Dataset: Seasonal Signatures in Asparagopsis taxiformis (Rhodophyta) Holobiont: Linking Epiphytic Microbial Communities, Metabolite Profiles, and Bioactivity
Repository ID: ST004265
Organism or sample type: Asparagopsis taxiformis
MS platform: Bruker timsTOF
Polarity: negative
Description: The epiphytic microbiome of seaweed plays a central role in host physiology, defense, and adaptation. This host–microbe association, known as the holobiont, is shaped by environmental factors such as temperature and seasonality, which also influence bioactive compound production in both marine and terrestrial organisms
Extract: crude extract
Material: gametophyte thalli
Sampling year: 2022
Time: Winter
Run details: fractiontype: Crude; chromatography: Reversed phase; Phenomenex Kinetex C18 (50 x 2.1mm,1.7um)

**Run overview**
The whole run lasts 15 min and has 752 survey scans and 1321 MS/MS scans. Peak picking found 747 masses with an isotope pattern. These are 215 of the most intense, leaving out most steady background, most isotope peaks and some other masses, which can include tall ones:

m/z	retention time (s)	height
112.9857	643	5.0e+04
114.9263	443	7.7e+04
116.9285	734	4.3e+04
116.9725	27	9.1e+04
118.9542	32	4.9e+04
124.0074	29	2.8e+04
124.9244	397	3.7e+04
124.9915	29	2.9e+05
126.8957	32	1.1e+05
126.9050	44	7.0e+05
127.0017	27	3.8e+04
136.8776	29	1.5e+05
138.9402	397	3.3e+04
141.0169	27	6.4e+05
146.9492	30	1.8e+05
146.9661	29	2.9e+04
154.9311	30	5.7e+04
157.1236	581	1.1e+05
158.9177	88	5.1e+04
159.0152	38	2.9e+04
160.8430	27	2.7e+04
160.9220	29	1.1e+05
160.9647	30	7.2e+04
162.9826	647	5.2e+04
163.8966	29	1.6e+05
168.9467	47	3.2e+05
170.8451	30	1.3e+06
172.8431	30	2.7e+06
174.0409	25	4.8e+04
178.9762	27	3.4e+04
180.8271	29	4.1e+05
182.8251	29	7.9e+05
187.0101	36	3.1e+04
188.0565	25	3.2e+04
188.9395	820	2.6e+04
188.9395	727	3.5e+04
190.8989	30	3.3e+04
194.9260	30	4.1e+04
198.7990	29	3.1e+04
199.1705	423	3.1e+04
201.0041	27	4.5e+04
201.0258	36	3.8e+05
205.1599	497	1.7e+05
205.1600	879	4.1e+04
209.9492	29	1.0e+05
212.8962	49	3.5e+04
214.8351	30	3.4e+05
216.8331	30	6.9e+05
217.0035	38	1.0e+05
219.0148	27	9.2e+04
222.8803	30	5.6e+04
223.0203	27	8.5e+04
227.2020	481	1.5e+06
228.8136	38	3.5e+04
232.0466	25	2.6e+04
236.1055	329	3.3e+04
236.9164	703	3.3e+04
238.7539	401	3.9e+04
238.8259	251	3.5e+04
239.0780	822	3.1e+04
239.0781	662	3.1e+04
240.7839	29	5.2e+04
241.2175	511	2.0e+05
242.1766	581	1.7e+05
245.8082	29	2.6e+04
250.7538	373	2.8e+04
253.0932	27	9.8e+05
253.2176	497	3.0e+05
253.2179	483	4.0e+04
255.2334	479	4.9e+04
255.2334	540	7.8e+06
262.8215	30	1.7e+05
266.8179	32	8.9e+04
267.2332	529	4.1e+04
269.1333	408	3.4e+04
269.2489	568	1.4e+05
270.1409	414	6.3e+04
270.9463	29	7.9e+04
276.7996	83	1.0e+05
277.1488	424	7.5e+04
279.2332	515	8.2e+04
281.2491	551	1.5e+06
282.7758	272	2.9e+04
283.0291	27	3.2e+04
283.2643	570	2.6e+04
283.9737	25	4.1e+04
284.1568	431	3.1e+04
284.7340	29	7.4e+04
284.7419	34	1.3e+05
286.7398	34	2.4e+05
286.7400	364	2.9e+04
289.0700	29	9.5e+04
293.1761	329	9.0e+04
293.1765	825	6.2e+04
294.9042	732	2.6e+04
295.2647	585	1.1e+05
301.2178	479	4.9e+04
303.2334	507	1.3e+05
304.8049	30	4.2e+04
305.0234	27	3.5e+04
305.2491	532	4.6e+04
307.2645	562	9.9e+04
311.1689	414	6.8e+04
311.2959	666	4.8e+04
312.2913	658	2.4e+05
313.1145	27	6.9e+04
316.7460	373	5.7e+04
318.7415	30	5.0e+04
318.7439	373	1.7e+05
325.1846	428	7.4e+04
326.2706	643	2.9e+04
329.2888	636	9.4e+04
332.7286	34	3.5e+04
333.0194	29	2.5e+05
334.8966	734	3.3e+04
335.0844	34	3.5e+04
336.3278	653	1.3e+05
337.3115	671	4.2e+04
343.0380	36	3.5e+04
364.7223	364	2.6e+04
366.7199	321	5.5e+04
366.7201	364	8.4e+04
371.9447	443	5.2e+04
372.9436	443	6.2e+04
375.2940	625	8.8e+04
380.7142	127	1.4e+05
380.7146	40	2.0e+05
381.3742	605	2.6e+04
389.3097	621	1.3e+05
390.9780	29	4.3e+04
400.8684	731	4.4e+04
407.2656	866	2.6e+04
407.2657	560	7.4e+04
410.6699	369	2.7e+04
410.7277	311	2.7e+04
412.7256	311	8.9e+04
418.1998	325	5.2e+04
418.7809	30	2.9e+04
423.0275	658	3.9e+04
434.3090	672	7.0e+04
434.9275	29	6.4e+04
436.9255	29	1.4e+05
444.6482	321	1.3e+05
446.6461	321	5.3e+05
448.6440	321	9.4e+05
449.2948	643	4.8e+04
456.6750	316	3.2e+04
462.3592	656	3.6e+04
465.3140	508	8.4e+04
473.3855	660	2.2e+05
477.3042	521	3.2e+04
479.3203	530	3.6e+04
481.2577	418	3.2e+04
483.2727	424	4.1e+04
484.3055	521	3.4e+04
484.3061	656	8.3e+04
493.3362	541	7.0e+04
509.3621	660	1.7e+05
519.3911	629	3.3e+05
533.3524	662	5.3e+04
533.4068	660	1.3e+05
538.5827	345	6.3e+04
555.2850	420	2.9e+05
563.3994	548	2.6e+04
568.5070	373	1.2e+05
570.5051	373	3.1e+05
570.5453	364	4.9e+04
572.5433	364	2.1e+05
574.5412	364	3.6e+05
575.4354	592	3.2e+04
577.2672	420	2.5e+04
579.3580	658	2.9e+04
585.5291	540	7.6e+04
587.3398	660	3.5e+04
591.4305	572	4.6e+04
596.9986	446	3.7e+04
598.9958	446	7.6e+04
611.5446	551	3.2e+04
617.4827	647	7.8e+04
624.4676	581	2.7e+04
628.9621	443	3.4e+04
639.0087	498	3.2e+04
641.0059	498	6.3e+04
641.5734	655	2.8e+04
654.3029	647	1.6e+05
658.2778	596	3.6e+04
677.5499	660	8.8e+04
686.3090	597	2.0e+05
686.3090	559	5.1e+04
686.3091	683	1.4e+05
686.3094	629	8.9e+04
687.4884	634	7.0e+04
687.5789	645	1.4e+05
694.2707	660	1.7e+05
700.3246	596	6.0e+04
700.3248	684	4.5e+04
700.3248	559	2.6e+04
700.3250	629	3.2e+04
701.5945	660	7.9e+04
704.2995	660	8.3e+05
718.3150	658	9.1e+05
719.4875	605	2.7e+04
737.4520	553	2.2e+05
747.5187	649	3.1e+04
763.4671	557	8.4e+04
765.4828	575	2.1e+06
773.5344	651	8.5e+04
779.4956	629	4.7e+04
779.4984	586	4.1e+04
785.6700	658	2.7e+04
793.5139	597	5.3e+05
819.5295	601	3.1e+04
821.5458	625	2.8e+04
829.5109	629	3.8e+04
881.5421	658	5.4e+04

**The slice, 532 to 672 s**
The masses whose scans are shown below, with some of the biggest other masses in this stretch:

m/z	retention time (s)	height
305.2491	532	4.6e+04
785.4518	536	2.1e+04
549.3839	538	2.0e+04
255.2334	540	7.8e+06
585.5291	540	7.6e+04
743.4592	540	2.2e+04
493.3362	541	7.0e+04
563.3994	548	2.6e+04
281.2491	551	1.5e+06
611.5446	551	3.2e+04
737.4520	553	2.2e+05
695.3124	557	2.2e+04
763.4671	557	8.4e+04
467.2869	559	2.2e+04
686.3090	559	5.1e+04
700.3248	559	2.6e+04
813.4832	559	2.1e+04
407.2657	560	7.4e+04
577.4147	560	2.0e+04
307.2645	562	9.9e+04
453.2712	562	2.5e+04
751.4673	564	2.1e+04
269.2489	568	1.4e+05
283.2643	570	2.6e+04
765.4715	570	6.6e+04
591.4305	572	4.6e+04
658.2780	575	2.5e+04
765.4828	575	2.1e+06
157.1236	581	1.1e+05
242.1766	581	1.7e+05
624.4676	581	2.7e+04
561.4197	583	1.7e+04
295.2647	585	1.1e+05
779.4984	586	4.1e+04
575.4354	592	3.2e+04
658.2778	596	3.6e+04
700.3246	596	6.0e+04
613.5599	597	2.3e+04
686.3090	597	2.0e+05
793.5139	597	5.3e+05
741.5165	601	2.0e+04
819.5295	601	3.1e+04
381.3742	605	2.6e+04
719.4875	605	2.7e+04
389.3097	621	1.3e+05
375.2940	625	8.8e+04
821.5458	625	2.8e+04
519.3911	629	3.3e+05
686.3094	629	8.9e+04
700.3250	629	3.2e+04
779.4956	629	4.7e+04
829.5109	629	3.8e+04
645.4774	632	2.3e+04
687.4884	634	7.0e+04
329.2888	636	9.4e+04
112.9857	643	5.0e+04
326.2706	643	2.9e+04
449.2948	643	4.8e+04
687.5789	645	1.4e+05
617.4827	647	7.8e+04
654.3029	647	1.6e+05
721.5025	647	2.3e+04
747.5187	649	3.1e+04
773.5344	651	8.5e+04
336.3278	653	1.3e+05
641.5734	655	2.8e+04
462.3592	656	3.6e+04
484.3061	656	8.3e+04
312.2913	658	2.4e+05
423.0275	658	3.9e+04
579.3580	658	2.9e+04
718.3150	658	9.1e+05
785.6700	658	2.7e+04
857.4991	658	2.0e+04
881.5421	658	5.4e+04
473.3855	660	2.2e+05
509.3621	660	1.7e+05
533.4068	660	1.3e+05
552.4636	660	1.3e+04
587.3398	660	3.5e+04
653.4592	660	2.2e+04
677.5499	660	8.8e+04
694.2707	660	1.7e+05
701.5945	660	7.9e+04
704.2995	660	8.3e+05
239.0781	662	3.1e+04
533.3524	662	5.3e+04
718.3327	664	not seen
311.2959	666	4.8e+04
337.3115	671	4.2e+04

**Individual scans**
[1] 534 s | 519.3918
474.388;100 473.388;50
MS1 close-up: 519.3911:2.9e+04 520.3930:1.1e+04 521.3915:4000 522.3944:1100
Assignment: Ion formula C28H55O8-; adduct and structure open. A better scan would help confirm this.

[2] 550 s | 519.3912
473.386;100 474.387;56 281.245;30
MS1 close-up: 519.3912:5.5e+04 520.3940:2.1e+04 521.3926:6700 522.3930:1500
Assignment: Tentative composition C28H55O8-. A better scan would help confirm this.
Assigned peaks:
  473.386 = C27H53O6- loss of CH2O2

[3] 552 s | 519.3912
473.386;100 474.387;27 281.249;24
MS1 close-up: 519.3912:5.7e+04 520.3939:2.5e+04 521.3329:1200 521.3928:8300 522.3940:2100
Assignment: Tentative composition C28H55O8-.
Assigned peaks:
  473.386 = C27H53O6- loss of CH2O2
  281.249 = C18H33O2-

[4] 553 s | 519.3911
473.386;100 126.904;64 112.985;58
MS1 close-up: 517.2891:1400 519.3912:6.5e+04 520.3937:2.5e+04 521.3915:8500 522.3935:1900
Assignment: Ion formula C28H55O8-; adduct and structure open. A better scan would help confirm this. Much of the strong signal is not assigned to this ion.

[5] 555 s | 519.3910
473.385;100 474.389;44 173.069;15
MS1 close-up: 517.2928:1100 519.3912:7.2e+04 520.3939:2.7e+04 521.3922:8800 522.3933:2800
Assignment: Ion formula C28H55O8-; adduct and structure open. A better scan would help confirm this.
Assigned peaks:
  473.385 = C27H53O6- loss of CH2O2

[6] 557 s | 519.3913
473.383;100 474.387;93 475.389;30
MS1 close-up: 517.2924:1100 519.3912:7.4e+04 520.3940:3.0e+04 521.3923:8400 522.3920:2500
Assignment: Ion formula C28H55O8-; adduct and structure open. A better scan would help confirm this. Much of the strong signal is not assigned to this ion.

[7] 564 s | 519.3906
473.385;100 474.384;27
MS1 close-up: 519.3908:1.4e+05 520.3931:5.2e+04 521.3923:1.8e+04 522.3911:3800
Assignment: Tentative composition C28H55O8-.
Assigned peaks:
  473.385 = C27H53O6- loss of CH2O2

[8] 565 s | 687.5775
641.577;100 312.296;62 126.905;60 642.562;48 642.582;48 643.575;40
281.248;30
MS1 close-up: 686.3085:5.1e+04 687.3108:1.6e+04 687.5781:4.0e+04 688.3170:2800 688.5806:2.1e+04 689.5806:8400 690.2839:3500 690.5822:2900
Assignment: Likely inorganic or metal-containing ion.

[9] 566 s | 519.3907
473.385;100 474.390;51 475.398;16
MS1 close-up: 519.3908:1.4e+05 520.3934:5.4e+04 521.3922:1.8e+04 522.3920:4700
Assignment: Tentative composition C28H55O8-.
Assigned peaks:
  473.385 = C27H53O6- loss of CH2O2

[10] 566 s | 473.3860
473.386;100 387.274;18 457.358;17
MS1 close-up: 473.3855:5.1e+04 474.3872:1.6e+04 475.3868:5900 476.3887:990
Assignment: Tentative composition C27H53O6-. Another ion of the same compound would help confirm this.
Assigned peaks:
  473.386 = C27H53O6- (precursor)
  387.274 = C21H39O6- loss of C6H14

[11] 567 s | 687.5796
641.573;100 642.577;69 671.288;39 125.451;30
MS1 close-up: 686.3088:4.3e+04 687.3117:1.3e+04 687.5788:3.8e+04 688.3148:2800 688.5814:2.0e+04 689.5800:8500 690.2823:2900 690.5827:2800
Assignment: Tentative composition C40H79O8-. A better scan would help confirm this.

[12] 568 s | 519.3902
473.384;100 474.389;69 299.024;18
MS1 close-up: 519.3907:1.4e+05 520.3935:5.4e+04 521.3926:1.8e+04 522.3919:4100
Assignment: Ion formula C28H55O8-; adduct and structure open. A better scan would help confirm this.
Assigned peaks:
  473.384 = C27H53O6- loss of CH2O2

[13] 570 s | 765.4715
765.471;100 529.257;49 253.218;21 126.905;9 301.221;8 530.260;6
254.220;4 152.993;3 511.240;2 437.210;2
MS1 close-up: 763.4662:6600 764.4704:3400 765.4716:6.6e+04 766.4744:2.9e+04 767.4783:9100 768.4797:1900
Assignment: Tentative composition C42H70O10P-.
Assigned peaks:
  765.471 = C42H70O10P- (precursor)
  529.257 = C26H42O9P-
  437.210 = C23H34O6P-
  253.218 = C16H29O2-

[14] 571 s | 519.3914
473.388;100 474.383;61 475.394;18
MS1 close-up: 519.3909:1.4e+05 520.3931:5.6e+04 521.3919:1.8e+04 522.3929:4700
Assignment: Ion formula C28H55O8-; adduct and structure open. A better scan would help confirm this.

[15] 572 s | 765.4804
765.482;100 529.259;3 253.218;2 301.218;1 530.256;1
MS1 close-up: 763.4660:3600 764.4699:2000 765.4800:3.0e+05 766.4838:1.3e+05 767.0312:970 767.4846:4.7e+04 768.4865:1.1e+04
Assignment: Ion formula C39H73O12S-; adduct and structure open. A better scan would help confirm this.

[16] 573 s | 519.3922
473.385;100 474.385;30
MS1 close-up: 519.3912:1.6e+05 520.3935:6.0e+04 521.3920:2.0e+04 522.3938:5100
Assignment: Tentative composition C28H55O8-.
Assigned peaks:
  473.385 = C27H53O6- loss of CH2O2

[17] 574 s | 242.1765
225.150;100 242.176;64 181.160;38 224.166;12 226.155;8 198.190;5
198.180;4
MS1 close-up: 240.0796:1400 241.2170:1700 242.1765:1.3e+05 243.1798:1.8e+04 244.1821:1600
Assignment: Likely formula C13H25NO3 ([M-H]-, ion C13H24NO3-).
Assigned peaks:
  242.176 = C13H24NO3- (precursor)
  225.150 = C13H21O3- loss of NH3
  224.166 = C13H22NO2- loss of H2O
  181.160 = C12H21O- loss of CH3NO2
Candidates for C13H25NO3 [M-H]-, with the chance of each:
  13-amino-13-oxotridecanoic acid, NC(=O)CCCCCCCCCCCC(=O)O (in silico) (0.17)
  none of these (0.83)

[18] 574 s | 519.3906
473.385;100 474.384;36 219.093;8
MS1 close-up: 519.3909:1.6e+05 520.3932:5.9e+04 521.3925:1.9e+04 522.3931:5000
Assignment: Ion formula C28H55O8-; adduct and structure open. A better scan would help confirm this.
Assigned peaks:
  473.385 = C27H53O6- loss of CH2O2

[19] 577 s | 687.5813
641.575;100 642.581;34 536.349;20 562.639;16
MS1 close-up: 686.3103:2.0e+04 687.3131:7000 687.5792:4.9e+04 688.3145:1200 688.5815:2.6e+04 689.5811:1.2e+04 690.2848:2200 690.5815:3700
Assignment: Likely inorganic or metal-containing ion.

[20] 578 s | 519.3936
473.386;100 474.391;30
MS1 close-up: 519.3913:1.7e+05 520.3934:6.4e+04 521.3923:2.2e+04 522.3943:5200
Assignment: Tentative composition C28H55O8-.
Assigned peaks:
  473.386 = C27H53O6- loss of CH2O2

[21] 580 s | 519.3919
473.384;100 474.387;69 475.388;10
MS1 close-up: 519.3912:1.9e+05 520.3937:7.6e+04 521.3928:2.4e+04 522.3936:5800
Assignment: Ion formula C28H55O8-; adduct and structure open. A better scan would help confirm this.
Assigned peaks:
  473.384 = C27H53O6- loss of CH2O2

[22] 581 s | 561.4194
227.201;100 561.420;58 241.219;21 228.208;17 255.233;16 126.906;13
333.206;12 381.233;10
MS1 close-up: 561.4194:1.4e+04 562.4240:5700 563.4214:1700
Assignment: Tentative composition C31H61O6S-.
Assigned peaks:
  561.420 = C31H61O6S- (precursor)
  381.233 = C18H37O6S- loss of C13H24
  255.233 = C16H31O2-
  227.201 = C14H27O2-

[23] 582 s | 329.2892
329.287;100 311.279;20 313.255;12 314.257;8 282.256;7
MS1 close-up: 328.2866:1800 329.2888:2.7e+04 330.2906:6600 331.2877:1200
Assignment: Tentative composition C20H41OS-. A better scan would help confirm this.

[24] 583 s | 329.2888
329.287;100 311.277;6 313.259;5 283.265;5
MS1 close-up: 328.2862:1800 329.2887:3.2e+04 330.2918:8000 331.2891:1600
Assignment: Tentative composition C20H41OS-. A better scan would help confirm this.

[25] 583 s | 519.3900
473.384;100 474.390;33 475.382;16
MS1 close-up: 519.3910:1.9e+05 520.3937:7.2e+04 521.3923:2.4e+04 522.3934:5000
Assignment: Tentative composition C28H55O8-.
Assigned peaks:
  473.384 = C27H53O6- loss of CH2O2

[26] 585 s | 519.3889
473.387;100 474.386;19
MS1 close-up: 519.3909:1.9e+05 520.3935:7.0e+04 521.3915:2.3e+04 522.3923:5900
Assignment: Ion formula C28H55O8-; adduct and structure open.

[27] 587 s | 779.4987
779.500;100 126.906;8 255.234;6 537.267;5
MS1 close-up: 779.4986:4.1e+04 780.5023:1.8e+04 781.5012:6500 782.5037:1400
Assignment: Tentative composition C40H75O12S-. A better scan would help confirm this.

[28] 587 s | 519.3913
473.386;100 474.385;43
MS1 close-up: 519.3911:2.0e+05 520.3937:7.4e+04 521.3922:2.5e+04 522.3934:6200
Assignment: Tentative composition C28H55O8-.
Assigned peaks:
  473.386 = C27H53O6- loss of CH2O2

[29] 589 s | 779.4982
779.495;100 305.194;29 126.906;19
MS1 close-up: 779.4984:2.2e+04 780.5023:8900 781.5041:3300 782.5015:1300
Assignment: Likely the lipid SQDG 31:0 (C40H76O12S, [M-H]-). A better scan would help confirm this.
Assigned peaks:
  779.495 = C40H75O12S- (precursor)
  305.194 = C19H29OS-

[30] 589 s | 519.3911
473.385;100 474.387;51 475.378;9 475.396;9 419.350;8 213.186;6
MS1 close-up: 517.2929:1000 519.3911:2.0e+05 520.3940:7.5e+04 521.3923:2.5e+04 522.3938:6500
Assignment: Ion formula C28H55O8-; adduct and structure open. A better scan would help confirm this.
Assigned peaks:
  473.385 = C27H53O6- loss of CH2O2
  213.186 = C13H25O2-

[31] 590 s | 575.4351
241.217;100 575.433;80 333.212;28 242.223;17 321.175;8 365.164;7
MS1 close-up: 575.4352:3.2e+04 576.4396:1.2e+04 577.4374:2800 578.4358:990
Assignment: Ranked ion formulas (unconfirmed): C32H63O6S- 0.16; C34H60N2O3P- 0.09.

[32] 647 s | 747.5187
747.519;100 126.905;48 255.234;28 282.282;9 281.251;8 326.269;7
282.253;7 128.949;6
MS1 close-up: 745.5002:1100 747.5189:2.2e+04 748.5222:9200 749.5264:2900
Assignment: Ion formula C40H76O10P-; adduct and structure open. A better scan would help confirm this.

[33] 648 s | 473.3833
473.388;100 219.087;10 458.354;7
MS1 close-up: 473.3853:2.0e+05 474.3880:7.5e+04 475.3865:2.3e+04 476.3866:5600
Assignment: Ion formula C27H53O6-; adduct and structure open. A better scan would help confirm this.
Assigned peaks:
  473.388 = C27H53O6- (precursor)
  219.087 = C9H15O6-

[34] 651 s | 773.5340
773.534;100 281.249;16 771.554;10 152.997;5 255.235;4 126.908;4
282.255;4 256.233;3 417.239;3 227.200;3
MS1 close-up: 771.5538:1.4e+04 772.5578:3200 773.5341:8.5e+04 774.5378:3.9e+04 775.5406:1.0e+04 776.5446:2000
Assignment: Likely formula C42H79O10P ([M-H]-, ion C42H78O10P-).

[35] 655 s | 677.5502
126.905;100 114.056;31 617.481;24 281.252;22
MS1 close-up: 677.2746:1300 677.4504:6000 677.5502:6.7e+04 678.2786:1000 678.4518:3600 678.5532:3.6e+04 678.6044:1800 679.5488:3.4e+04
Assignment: Likely inorganic or metal-containing ion. A better scan would help confirm this.

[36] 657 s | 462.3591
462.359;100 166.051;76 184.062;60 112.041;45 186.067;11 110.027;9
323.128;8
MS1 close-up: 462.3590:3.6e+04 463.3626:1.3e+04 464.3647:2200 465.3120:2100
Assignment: Tentative composition C28H48NO4-.
Assigned peaks:
  462.359 = C28H48NO4- (precursor)
  184.062 = C8H10NO4-
  166.051 = C8H8NO3-
  112.041 = C5H6NO2-

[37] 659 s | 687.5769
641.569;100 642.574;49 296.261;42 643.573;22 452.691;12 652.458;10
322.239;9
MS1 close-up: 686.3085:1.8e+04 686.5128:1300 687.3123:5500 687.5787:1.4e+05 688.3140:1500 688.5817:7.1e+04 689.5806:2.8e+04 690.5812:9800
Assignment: Likely inorganic or metal-containing ion.

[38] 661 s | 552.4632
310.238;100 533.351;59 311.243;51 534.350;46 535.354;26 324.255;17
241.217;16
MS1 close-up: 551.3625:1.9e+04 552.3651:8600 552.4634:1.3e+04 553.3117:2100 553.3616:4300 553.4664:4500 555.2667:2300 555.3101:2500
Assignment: Ion formula C33H62NO5-; adduct and structure open. Much of the strong signal is not assigned to this ion.

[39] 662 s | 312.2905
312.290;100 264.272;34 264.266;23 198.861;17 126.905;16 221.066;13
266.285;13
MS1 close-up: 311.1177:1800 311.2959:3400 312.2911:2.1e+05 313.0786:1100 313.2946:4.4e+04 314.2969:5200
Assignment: Ion formula C19H38NO2-; adduct and structure open. A better scan would help confirm this.

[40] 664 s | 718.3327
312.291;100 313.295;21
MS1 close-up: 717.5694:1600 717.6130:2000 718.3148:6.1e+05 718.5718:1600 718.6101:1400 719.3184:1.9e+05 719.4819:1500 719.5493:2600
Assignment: Ion C38H43F3N7O4-; neutral C38H44F3N7O4, RDBE 19; structure open.

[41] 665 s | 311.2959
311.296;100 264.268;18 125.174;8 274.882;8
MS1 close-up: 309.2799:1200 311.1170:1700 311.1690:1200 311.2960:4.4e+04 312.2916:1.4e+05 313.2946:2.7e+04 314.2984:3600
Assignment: Ion formula C20H39O2-; adduct and structure open. A better scan would help confirm this.

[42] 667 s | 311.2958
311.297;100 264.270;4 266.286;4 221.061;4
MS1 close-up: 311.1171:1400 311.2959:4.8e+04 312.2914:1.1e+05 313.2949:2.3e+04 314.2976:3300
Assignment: Tentative composition C20H39O2-.

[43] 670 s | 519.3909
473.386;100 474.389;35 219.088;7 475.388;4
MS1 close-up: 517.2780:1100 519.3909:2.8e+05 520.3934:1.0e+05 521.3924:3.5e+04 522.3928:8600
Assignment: Tentative composition C28H55O8-.
Assigned peaks:
  473.386 = C27H53O6- loss of CH2O2
  219.088 = C9H15O6-

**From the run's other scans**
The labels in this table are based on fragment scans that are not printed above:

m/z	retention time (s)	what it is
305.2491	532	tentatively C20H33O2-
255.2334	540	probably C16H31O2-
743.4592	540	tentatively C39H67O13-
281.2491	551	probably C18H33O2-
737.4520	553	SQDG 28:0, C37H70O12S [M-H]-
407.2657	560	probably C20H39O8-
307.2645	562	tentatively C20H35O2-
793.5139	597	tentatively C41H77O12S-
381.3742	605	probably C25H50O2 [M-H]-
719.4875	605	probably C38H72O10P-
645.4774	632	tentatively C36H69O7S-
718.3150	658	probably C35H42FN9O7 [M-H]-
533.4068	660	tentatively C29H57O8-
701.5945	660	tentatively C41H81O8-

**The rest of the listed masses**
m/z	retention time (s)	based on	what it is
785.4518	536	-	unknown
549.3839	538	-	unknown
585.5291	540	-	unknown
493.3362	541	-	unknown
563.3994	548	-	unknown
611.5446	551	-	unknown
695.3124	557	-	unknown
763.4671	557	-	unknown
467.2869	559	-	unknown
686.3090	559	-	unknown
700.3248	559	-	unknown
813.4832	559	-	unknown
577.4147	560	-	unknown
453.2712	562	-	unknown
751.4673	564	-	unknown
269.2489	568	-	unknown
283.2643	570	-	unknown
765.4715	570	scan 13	tentatively C42H70O10P-
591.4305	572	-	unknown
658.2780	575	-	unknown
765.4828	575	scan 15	probably C39H73O12S-
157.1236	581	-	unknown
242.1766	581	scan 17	probably C13H25NO3 [M-H]-
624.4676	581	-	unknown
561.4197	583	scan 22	tentatively C31H61O6S-
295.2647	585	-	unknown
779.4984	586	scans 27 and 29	likely SQDG 31:0, C40H76O12S [M-H]-
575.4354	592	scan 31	unknown
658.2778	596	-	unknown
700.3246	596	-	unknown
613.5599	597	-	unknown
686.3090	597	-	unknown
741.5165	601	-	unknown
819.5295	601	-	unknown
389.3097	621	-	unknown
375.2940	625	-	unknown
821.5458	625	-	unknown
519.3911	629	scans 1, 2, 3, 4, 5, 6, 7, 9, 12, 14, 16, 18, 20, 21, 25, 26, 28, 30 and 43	probably C28H55O8-
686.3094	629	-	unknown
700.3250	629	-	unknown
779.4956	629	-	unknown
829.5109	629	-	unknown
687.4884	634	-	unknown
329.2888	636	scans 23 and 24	tentatively C20H41OS-
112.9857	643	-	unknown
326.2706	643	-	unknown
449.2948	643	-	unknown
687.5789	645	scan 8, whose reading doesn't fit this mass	unknown
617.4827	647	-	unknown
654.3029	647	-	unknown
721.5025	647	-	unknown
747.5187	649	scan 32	probably C40H76O10P-
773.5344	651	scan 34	probably C42H79O10P [M-H]-
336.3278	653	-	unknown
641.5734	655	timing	probably [M-H]- of the molecule that gives 701.5945 (tentatively C39H78O6)
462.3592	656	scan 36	tentatively C28H48NO4-
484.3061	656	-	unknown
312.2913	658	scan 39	probably C19H38NO2-
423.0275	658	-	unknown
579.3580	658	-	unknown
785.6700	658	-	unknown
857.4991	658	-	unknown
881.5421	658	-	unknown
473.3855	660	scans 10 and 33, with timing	probably [M-H]- of the molecule that gives 533.4068 (tentatively C27H54O6)
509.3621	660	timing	probably [M+Cl]- of the molecule that gives 533.4068 (tentatively C27H54O6)
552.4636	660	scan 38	probably C33H62NO5- (the spectrum may be mixed)
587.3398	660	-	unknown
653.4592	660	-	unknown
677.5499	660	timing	probably [M+Cl]- of the molecule that gives 701.5945 (tentatively C39H78O6)
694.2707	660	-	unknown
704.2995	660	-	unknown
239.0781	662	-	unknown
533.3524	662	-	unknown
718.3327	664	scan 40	C38H43F3N7O4- (not in the survey scan, so doubtful)
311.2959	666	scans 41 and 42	probably C20H39O2-
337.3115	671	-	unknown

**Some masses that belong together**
- At 660 s, 3 masses probably come from one molecule, C27H54O6: 533.4068 [M+CH3COO]-, 473.3855 [M-H]- and 509.3621 [M+Cl]-.
- At 660 s, 3 masses probably come from one molecule, C39H78O6: 701.5945 [M+CH3COO]-, 641.5734 [M-H]- and 677.5499 [M+Cl]-.